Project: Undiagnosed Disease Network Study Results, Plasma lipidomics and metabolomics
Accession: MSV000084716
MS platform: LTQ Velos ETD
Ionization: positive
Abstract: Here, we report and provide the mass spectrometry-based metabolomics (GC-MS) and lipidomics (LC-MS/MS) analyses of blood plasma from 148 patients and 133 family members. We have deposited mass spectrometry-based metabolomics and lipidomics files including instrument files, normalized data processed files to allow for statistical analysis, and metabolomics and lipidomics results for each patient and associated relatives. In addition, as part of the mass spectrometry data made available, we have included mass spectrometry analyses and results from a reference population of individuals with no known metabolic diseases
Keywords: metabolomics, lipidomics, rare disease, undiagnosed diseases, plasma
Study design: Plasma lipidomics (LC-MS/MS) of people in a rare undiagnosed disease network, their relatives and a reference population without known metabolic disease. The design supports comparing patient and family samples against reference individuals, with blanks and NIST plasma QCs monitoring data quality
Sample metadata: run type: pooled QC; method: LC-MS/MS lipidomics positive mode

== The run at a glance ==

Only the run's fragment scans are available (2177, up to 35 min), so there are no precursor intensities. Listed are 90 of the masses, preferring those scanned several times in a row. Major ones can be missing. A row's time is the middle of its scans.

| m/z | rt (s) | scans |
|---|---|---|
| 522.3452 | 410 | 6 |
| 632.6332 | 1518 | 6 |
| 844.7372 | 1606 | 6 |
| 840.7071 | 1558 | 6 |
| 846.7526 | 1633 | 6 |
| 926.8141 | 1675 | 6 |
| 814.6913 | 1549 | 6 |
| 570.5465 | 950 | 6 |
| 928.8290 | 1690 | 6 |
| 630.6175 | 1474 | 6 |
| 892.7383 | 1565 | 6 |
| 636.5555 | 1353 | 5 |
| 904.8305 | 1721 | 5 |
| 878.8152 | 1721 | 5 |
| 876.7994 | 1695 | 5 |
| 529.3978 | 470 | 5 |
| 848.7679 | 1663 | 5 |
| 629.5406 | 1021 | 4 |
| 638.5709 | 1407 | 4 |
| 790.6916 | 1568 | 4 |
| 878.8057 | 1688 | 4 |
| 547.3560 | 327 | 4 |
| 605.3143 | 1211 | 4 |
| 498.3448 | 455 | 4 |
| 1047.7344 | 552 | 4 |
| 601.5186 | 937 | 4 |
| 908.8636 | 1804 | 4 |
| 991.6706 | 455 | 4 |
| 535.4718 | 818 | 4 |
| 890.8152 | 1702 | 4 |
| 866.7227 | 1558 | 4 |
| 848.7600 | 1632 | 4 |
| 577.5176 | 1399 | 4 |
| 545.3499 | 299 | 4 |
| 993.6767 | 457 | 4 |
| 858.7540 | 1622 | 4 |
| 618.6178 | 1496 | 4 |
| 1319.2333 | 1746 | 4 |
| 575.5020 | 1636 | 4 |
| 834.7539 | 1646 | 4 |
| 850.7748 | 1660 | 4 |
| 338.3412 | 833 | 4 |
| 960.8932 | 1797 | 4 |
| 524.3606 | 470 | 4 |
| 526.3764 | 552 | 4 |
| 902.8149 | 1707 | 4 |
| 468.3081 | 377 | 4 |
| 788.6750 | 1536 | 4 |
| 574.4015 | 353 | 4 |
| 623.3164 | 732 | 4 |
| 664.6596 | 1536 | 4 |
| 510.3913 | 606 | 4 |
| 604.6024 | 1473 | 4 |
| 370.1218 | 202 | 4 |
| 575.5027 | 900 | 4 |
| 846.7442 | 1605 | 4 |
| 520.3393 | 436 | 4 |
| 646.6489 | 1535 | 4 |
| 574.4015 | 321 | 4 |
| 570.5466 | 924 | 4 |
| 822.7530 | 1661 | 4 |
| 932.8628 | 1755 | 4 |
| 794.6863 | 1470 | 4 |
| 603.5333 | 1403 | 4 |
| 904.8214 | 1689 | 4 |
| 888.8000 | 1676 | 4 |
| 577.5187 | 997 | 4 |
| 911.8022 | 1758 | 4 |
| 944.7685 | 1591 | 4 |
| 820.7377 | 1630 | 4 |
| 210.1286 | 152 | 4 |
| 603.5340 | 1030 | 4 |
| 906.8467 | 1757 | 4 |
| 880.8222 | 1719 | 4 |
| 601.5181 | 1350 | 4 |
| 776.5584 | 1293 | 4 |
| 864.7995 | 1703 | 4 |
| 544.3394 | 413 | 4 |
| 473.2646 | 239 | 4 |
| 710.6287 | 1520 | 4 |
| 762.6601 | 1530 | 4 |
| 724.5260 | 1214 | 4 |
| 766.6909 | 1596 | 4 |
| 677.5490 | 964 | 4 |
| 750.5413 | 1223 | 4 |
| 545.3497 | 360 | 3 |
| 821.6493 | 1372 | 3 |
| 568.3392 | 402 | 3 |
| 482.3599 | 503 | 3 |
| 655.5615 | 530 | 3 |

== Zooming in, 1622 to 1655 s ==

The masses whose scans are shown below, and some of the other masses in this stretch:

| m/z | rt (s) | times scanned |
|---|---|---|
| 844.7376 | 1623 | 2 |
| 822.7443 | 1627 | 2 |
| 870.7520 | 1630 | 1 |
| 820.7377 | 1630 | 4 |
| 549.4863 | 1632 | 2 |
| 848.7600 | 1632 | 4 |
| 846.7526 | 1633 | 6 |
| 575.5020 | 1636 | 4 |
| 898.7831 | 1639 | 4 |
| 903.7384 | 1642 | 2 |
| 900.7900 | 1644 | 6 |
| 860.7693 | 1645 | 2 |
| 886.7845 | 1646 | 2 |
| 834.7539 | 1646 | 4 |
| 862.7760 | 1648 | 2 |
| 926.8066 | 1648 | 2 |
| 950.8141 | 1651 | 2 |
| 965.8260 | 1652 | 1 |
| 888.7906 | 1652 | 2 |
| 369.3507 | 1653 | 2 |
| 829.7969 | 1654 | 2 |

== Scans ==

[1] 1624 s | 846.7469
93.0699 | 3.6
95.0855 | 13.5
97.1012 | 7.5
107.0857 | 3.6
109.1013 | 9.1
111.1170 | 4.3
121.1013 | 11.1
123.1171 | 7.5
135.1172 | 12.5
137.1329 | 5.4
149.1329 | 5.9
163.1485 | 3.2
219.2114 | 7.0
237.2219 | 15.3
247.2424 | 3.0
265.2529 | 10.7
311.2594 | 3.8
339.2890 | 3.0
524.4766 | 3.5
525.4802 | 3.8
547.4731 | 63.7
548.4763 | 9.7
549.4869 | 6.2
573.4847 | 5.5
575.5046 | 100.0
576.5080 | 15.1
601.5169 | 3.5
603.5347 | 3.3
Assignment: Best ion formula, uncertain: C53H98NO6+.

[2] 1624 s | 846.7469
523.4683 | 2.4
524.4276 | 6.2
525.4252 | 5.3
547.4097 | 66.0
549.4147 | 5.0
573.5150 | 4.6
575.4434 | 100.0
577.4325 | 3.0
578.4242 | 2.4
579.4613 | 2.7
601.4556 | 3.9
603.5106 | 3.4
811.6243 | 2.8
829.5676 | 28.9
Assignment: Best ion formula, uncertain: C53H98NO6+. What was isolated is the M+2 isotope of that ion.

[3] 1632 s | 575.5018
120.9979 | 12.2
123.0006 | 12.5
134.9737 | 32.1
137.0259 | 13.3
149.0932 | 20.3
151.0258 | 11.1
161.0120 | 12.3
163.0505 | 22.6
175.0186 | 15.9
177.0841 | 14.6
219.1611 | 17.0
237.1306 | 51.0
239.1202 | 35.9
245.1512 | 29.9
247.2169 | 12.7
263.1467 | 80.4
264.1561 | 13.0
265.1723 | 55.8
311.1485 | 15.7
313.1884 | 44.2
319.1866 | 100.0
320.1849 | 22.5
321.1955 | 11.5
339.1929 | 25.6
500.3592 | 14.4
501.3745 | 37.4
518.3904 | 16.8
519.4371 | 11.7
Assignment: The ion is C37H67O4+. A better scan would help confirm this. Some main peaks are unassigned, so the spectrum may be mixed.

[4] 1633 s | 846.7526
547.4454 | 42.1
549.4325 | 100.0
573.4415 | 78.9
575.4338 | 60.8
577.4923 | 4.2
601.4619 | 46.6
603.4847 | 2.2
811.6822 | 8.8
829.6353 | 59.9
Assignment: The ion is C53H100NO6+. A better scan would help confirm this. Some main peaks are unassigned, so the spectrum may be mixed.

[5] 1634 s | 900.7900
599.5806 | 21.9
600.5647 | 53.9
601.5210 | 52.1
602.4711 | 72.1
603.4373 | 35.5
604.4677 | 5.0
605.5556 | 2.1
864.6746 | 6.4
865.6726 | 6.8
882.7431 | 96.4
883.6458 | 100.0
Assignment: Best ion formula, uncertain: C57H104NO6+. What was isolated is the M+2 isotope of that ion.

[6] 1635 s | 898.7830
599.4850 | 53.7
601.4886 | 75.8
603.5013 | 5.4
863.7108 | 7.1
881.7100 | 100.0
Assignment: The ion is C57H104NO6+. A better scan would help confirm this.

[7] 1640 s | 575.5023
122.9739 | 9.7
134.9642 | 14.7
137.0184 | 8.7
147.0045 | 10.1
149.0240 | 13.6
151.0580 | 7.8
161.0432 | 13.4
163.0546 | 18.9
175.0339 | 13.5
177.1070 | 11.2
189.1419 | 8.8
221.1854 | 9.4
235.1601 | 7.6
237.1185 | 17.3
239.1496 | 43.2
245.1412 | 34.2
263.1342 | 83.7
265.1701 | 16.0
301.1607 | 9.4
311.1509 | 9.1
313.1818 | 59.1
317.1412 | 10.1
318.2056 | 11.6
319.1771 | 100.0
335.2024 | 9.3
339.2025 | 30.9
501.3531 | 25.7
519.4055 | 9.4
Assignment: The ion is C37H67O4+. A better scan would help confirm this. Some main peaks are unassigned, so the spectrum may be mixed.

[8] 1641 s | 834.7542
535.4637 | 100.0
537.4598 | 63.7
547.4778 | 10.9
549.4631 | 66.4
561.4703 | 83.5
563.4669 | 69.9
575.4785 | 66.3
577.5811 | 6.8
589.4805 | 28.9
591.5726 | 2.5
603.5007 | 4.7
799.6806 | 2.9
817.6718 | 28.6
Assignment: The ion is C52H100NO6+.

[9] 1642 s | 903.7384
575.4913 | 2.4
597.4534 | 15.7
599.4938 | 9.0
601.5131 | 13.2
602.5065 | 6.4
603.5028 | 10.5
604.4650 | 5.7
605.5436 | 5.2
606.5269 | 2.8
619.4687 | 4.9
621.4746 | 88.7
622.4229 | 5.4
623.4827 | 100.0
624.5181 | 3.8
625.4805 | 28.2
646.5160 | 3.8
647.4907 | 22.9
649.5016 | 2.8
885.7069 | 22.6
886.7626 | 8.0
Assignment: The ion is C57H100NaO6+. A better scan would help confirm this. Some main peaks are unassigned, so the spectrum may be mixed.

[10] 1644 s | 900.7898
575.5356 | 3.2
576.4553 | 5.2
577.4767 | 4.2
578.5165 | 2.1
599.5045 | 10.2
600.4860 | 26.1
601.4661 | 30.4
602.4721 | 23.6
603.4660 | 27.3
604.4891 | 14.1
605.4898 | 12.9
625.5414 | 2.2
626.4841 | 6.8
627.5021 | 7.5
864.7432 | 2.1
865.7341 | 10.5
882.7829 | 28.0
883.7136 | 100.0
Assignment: Best ion formula, uncertain: C57H104NO6+. What was isolated is the M+2 isotope of that ion.

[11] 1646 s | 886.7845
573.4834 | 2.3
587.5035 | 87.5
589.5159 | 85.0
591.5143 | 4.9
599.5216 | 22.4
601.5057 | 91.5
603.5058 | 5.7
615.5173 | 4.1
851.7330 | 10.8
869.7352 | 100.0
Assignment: The ion is C56H104NO6+.

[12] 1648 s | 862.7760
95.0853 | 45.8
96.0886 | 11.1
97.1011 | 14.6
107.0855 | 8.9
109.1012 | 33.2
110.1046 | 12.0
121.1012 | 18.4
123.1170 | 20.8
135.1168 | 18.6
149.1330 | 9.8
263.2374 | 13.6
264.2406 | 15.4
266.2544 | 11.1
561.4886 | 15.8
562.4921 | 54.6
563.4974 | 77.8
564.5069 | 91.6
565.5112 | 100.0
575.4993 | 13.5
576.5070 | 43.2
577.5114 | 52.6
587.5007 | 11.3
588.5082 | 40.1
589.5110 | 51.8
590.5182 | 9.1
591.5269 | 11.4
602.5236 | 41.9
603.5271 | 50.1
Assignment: Best ion formula, uncertain: C54H102NO6+. What was isolated is the M+2 isotope of that ion.

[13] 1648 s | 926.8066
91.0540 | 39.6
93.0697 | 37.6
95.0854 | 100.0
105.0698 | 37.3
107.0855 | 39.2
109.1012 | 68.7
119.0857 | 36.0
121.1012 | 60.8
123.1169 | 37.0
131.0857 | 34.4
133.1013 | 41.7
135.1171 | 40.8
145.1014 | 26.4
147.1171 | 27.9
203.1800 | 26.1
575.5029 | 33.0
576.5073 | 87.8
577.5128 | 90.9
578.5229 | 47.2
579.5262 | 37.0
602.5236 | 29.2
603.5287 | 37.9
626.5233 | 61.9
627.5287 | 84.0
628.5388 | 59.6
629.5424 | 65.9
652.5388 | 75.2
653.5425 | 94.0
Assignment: The ion is C59H106NO6+. What was isolated is the M+2 isotope of that ion.

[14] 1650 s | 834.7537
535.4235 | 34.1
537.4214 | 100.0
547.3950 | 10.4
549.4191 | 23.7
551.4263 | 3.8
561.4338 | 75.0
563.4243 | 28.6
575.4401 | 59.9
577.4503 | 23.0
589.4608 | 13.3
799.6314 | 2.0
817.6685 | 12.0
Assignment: The ion is C52H100NO6+. A better scan would help confirm this. Some main peaks are unassigned, so the spectrum may be mixed.

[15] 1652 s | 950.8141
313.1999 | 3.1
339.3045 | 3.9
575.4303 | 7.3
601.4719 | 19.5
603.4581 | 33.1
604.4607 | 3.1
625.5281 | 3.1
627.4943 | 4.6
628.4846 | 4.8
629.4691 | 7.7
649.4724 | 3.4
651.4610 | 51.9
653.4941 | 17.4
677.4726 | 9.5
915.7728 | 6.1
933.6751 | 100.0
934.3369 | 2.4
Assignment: Best ion formula, uncertain: C61H108NO6+. Some main peaks are unassigned, so the spectrum may be mixed.

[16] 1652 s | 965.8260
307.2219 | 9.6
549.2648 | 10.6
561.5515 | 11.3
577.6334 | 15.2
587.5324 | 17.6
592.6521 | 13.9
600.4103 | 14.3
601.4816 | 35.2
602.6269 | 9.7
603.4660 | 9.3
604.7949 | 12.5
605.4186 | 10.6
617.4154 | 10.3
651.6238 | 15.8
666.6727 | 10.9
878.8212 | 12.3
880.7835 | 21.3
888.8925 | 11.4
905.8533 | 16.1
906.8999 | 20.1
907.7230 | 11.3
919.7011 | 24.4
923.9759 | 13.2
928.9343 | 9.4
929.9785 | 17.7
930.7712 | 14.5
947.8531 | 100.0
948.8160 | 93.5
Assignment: Best ion formula, uncertain: C61H109N2O6+. Another ion of the same compound would help confirm this.

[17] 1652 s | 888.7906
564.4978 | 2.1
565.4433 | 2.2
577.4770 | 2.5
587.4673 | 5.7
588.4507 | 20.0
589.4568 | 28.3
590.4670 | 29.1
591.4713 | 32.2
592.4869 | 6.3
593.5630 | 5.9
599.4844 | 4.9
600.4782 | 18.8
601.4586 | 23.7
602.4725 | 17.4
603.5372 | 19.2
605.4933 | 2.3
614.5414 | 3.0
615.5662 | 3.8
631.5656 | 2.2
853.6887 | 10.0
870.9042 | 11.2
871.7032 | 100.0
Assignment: The ion is C56H104NO6+. What was isolated is the M+2 isotope of that ion.

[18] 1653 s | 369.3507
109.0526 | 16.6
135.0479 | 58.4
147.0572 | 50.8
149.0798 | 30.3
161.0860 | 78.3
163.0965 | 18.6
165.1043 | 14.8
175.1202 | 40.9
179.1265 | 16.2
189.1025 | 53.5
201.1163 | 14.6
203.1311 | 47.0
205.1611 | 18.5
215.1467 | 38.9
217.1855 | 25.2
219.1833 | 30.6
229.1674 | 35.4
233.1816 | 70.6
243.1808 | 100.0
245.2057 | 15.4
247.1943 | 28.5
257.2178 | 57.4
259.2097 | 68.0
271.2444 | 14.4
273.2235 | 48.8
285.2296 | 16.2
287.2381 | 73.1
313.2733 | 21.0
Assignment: The ion is C27H45+. A better scan would help confirm this. Some main peaks are unassigned, so the spectrum may be mixed.

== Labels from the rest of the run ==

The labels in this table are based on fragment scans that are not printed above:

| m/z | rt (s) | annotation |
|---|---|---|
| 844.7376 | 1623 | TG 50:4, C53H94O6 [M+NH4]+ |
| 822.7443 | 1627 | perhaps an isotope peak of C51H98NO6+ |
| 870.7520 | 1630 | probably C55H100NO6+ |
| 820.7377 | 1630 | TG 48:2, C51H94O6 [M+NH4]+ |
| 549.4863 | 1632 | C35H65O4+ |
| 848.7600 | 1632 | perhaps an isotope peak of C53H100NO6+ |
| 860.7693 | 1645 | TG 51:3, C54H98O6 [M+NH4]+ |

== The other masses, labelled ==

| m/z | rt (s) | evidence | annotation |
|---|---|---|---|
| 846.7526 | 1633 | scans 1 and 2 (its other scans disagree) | perhaps an isotope peak of C53H98NO6+ |
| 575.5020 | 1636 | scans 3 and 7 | probably C37H67O4+ (the spectrum may be mixed) |
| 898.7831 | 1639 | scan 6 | probably C57H104NO6+ |
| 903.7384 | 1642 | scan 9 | probably C57H100NaO6+ (the spectrum may be mixed) |
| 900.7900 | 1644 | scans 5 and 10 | perhaps an isotope peak of C57H104NO6+ |
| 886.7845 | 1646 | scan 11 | probably C56H104NO6+ |
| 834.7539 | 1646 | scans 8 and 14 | probably C52H100NO6+ |
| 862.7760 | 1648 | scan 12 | perhaps an isotope peak of C54H102NO6+ |
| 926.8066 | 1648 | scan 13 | perhaps an isotope peak of C59H106NO6+ |
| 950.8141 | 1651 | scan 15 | tentatively C61H108NO6+ (the spectrum may be mixed) |
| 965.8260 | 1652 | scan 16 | tentatively C61H109N2O6+ |
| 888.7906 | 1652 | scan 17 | perhaps an isotope peak of C56H104NO6+ |
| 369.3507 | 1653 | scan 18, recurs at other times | probably C27H45+ (the spectrum may be mixed) (perhaps background, or a peak's tail) |
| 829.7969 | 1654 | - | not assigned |